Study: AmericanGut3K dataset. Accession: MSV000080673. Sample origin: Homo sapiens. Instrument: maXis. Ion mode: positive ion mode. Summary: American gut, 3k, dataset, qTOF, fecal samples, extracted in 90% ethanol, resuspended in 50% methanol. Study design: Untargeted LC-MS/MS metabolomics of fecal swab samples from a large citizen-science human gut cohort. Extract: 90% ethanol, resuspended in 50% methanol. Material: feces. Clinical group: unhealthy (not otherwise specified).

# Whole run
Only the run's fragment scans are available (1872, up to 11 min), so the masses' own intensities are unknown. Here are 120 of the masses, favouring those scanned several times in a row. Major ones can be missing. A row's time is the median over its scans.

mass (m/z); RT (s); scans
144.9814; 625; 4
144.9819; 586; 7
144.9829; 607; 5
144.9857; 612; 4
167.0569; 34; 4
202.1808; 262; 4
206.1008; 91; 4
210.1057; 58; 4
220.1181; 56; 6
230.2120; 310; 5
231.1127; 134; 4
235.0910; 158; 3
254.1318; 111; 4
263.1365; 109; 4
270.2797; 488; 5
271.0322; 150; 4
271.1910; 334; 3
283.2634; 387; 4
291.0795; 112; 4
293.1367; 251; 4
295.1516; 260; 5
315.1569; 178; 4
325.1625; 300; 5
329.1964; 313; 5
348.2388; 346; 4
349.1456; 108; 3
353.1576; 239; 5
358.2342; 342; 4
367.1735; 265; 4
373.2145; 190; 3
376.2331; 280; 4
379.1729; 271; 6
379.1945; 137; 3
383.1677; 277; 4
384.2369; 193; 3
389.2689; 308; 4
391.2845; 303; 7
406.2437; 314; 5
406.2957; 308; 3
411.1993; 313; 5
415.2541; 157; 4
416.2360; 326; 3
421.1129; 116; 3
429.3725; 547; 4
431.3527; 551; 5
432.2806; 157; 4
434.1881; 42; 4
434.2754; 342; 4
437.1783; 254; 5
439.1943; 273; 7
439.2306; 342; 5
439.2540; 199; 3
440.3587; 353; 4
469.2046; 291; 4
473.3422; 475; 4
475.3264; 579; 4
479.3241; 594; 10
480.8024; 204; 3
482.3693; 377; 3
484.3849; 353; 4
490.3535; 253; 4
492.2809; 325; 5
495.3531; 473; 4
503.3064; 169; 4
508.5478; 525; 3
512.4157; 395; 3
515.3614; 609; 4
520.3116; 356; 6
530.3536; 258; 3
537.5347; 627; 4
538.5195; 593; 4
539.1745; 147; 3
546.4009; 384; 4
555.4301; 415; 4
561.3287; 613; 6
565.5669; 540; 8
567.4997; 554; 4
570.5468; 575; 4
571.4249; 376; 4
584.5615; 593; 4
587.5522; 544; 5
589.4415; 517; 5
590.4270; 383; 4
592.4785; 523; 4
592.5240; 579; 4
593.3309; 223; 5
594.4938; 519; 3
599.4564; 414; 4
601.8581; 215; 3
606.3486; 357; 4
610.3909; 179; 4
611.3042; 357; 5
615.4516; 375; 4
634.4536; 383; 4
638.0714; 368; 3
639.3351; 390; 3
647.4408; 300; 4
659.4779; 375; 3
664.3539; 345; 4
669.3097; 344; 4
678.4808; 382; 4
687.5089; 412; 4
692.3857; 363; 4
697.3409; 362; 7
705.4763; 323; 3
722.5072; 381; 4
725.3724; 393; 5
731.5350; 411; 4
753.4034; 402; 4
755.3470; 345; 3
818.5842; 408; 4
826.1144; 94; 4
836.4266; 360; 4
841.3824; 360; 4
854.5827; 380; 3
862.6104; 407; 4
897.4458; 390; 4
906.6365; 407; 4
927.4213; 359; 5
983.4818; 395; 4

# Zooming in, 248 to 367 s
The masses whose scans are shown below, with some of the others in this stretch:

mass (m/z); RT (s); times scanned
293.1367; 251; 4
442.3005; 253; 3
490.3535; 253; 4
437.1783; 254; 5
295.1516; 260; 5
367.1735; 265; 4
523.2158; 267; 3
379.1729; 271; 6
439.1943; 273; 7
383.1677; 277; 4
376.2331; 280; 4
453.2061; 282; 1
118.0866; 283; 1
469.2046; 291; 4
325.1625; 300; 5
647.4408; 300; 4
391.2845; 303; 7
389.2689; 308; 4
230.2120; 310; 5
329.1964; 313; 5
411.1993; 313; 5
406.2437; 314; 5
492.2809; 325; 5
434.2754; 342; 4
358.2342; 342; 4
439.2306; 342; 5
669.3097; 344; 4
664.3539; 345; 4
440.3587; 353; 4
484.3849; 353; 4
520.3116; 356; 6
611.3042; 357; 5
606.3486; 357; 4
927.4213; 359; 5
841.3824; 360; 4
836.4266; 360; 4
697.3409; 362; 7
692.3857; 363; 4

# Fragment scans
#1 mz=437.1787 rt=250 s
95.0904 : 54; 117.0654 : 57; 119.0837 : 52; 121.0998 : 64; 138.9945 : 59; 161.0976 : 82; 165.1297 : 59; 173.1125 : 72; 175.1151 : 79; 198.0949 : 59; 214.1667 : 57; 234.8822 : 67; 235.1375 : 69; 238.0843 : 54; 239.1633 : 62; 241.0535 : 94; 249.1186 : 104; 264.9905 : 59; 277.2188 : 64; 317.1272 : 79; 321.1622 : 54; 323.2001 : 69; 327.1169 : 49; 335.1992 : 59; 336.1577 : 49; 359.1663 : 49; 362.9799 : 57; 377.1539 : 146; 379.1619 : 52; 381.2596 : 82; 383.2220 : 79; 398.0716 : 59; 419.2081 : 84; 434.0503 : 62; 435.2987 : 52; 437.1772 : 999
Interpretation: Ion formula probably C20H30NaO9+. A better scan would help confirm this.

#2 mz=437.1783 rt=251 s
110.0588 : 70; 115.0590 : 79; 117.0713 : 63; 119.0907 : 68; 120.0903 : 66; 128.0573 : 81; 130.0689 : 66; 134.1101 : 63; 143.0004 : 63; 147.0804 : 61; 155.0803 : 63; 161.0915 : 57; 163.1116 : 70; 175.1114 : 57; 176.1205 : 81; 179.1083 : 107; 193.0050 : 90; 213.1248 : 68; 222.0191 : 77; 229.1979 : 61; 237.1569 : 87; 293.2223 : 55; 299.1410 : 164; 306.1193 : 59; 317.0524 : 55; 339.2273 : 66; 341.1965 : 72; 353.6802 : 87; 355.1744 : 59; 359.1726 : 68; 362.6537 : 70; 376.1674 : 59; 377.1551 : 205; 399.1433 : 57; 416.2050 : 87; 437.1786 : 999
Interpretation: Mass differences fit C2H4O2 to 377.1551. Ion formula probably C20H30NaO9+. A better scan would help confirm this.

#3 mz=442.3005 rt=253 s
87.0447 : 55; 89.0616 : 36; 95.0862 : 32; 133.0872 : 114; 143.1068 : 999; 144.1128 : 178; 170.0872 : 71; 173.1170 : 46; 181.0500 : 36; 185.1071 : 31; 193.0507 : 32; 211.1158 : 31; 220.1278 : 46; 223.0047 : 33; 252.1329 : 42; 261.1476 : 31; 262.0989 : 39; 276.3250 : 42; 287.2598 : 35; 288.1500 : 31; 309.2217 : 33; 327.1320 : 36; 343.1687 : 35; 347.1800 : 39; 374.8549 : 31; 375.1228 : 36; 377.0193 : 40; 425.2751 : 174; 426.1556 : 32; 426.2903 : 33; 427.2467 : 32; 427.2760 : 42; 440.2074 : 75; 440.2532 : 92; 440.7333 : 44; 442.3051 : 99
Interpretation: Mass differences fit NH3 to 425.2751. Ion formula probably C20H44NO9+. Another ion of the same compound would help confirm this. (p = 0.66)

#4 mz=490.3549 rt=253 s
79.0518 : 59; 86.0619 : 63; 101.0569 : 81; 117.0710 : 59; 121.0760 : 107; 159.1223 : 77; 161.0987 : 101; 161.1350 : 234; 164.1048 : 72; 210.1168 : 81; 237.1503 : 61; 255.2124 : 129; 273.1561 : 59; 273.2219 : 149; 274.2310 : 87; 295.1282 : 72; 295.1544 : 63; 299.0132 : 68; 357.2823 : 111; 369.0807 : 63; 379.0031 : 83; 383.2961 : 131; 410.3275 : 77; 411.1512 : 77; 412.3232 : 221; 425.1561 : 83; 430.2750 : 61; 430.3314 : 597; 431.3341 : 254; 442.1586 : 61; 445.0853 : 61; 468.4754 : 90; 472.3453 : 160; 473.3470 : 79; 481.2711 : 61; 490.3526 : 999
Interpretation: Mass differences fit H2O to 472.3453, C2H4O2 to 430.3314. Composition C29H48NO5+; not identified further. A better scan would help confirm this.

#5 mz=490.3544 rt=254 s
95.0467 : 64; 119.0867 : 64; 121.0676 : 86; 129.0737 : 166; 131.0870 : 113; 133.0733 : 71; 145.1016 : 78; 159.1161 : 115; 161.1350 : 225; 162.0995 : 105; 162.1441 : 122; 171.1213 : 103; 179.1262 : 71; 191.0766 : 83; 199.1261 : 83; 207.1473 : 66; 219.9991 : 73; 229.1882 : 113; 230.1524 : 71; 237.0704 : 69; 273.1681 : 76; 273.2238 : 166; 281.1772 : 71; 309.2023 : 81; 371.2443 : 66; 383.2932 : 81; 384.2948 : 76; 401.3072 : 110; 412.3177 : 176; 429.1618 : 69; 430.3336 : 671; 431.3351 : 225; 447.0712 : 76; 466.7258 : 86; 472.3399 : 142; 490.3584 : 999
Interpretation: Mass differences fit C2H4O2 to 430.3336. Low-mass fragments fit 159.1161 C12H15+, 145.1016 C11H13+. No confident formula. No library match.

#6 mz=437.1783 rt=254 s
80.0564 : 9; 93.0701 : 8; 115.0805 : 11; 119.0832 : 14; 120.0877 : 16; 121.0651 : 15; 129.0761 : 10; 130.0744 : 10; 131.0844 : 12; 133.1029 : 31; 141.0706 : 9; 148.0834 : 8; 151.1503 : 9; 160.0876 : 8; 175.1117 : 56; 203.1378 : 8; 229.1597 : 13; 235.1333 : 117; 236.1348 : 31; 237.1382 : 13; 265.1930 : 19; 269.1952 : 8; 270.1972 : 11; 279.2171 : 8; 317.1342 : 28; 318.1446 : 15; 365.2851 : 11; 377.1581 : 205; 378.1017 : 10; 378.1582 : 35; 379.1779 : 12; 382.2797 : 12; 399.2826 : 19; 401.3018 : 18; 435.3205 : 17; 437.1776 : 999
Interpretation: Mass differences fit C2H4O2 to 377.1581. Ion formula probably C20H30NaO9+. (p = 0.89)

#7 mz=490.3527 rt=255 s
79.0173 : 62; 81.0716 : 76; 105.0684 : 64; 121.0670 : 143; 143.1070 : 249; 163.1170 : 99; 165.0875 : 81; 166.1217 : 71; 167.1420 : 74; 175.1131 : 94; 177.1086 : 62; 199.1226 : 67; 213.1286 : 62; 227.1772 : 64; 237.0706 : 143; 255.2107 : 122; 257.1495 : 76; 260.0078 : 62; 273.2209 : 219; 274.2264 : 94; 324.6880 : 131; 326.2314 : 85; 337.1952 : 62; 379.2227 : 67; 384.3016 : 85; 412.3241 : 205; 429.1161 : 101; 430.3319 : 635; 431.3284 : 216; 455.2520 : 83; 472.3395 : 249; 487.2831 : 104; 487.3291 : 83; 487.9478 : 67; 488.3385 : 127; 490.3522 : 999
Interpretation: Mass differences fit H2O to 472.3395, C2H4O2 to 430.3319. Assigned ions: 472.3395 C29H46NO4+, 430.3319 C27H44NO3+, 273.2209 C19H29O+, 143.1070 C8H15O2+. Ion formula probably C29H48NO5+.

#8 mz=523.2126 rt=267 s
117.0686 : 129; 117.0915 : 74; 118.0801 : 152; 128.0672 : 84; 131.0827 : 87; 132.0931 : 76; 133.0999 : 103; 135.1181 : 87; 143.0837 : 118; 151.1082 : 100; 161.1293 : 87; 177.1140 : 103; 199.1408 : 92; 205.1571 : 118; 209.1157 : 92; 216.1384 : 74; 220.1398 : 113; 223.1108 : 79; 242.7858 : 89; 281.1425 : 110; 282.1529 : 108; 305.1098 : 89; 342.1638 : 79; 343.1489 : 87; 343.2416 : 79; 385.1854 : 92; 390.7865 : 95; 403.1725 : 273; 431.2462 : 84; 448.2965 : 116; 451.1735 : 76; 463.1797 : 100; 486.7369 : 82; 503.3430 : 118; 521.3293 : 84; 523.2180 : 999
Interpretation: Mass differences fit C6H12O6 to 343.1489. Low-mass fragments fit 117.0915 C6H13O2+. No confident formula. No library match.

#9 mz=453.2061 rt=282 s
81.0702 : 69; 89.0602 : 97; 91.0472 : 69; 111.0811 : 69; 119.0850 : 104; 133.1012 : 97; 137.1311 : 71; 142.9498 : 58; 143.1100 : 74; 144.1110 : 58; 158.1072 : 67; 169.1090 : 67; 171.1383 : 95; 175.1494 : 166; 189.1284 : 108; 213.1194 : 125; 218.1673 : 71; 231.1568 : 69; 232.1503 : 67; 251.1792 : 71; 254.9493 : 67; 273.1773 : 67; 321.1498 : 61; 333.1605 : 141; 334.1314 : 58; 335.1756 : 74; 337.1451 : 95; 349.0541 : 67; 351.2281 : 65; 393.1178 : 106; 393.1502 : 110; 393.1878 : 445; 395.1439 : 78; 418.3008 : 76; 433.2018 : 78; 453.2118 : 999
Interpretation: Ion formula probably C21H34NaO9+. A better scan would help confirm this.

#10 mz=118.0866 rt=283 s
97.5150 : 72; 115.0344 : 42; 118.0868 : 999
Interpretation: Ion formula probably C5H12NO2+. A better scan would help confirm this.

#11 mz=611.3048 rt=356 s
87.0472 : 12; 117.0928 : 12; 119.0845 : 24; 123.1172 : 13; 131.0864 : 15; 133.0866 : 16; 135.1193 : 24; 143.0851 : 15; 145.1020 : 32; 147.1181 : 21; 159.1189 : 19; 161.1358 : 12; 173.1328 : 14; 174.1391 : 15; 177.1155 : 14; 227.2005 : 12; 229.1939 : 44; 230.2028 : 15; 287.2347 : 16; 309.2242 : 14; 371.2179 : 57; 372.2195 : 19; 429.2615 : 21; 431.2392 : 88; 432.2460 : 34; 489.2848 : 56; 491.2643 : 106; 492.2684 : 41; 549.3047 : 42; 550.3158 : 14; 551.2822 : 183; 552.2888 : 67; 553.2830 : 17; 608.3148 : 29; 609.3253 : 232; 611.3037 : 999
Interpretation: Mass differences fit C2H4O2 to 551.2822, C6H12O6 to 431.2392. Ion formula probably C29H48NaO12+. A better scan would help confirm this. (p = 0.77)

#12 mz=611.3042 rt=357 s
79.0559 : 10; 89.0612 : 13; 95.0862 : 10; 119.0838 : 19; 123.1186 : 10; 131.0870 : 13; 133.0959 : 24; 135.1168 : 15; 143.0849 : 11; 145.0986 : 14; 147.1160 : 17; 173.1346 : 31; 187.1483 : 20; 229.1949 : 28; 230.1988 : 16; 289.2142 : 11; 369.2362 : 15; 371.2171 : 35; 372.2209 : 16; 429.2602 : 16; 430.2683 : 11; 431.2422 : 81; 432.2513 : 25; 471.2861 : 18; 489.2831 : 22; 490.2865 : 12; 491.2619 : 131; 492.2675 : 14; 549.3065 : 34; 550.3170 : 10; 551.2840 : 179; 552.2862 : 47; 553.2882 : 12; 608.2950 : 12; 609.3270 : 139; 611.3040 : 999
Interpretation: Mass differences fit C2H4O2 to 551.2840, C6H12O6 to 431.2422. Ion formula probably C29H48NaO12+. A better scan would help confirm this. (p = 0.81)

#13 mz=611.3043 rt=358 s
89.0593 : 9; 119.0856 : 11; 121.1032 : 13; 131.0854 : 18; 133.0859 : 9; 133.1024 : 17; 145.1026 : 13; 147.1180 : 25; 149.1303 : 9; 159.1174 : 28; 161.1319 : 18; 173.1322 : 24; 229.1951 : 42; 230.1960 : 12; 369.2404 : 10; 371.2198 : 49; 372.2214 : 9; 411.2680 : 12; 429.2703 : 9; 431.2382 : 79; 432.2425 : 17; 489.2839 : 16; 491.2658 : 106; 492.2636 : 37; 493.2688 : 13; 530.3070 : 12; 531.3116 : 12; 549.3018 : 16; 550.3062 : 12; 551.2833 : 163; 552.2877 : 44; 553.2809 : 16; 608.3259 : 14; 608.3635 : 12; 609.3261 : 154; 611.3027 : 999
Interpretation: Mass differences fit C2H4O2 to 551.2833, C6H12O6 to 431.2382. Ion formula probably C29H48NaO12+. A better scan would help confirm this. (p = 0.88)

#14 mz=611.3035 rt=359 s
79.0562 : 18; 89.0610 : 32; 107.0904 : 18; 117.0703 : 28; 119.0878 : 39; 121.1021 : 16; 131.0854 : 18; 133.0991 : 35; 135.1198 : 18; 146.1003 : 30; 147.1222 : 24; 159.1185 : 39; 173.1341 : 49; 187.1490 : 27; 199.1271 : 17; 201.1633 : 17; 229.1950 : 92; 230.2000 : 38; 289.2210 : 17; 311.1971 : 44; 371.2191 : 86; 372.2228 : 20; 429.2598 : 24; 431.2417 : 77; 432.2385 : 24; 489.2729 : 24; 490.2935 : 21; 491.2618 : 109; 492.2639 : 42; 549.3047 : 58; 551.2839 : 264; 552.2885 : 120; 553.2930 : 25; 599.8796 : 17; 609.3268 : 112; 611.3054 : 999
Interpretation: Mass differences fit C2H4O2 to 551.2839, C6H12O6 to 431.2417. Ion formula probably C29H48NaO12+. A better scan would help confirm this. (p = 0.79)

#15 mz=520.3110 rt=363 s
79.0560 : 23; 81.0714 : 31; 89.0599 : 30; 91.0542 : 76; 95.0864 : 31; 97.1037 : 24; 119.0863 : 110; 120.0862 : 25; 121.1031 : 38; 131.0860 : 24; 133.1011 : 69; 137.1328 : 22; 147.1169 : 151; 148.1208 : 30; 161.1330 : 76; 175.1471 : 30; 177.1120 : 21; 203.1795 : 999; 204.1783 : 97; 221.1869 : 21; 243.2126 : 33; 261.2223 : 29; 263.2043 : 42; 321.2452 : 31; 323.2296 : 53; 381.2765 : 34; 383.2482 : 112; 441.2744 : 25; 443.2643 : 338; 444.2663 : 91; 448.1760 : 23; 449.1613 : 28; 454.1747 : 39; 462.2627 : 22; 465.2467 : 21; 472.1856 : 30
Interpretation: Composition C25H46NO10+; not identified further. A better scan would help confirm this. (p = 0.93)

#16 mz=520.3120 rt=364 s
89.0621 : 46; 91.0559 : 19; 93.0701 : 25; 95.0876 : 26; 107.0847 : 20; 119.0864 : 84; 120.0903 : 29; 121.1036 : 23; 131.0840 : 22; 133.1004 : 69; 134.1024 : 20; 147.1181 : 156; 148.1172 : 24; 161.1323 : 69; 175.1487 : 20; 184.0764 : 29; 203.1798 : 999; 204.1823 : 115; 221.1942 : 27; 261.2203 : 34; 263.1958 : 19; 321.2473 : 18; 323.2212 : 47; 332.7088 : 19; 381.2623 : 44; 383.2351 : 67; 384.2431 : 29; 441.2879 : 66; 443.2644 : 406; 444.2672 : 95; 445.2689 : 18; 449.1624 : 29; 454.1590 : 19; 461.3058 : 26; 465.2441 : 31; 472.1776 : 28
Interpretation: Composition C25H46NO10+; not identified further. A better scan would help confirm this. (p = 0.92)

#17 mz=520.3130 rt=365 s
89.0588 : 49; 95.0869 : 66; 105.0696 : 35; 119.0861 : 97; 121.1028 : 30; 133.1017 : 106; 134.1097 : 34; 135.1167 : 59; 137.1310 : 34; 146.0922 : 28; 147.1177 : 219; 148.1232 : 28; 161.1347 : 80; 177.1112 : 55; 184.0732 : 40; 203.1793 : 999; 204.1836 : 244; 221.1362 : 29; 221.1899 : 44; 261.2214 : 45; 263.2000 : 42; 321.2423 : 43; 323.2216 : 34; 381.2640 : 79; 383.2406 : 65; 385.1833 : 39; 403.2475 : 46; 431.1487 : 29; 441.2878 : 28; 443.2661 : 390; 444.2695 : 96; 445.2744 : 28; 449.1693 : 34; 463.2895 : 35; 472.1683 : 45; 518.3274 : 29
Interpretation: Composition C25H46NO10+; not identified further. A better scan would help confirm this. (p = 0.92)

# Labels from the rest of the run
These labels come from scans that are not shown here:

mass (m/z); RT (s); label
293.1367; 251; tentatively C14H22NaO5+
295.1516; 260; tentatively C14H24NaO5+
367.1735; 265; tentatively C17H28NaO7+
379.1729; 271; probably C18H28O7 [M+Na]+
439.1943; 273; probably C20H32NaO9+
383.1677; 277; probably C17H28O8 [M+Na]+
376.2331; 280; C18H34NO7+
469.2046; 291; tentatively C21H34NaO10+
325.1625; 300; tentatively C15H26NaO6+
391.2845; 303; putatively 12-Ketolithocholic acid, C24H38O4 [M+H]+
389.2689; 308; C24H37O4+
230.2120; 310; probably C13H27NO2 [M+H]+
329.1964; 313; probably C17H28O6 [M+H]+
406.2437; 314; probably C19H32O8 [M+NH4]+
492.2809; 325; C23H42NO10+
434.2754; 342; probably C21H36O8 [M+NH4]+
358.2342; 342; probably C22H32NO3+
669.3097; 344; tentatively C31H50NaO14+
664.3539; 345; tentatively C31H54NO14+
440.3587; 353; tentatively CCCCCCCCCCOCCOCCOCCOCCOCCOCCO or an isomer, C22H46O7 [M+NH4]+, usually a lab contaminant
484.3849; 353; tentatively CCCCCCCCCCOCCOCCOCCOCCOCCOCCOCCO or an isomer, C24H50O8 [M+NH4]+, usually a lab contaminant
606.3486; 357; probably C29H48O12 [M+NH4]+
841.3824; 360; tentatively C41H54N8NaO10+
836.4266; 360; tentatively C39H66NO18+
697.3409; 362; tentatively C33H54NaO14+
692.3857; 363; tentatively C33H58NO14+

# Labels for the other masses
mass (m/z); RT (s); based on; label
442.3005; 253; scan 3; tentatively C20H44NO9+, in a PEG-type series, so probably a contaminant
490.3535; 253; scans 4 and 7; probably C29H48NO5+
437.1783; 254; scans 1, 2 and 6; tentatively C20H30NaO9+
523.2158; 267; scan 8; unknown
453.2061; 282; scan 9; tentatively C21H34NaO9+
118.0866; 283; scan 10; tentatively C5H12NO2+
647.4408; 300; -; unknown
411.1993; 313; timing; probably [M+Na]+ of the molecule that gives 406.2437 (C19H32O8)
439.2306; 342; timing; probably [M+Na]+ of the molecule that gives 434.2754 (C21H36O8)
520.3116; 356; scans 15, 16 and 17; probably C25H46NO10+
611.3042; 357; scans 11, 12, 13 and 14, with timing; probably [M+Na]+ of the molecule that gives 606.3486 (C29H48O12)
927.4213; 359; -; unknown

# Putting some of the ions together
- At 314 s, 2 masses probably come from one molecule, C19H32O8: 406.2437 [M+NH4]+ and 411.1993 [M+Na]+.
- At 342 s, 2 masses probably come from one molecule, C21H36O8: 434.2754 [M+NH4]+ and 439.2306 [M+Na]+.
- At 357 s, 2 masses probably come from one molecule, C29H48O12: 606.3486 [M+NH4]+ and 611.3042 [M+Na]+.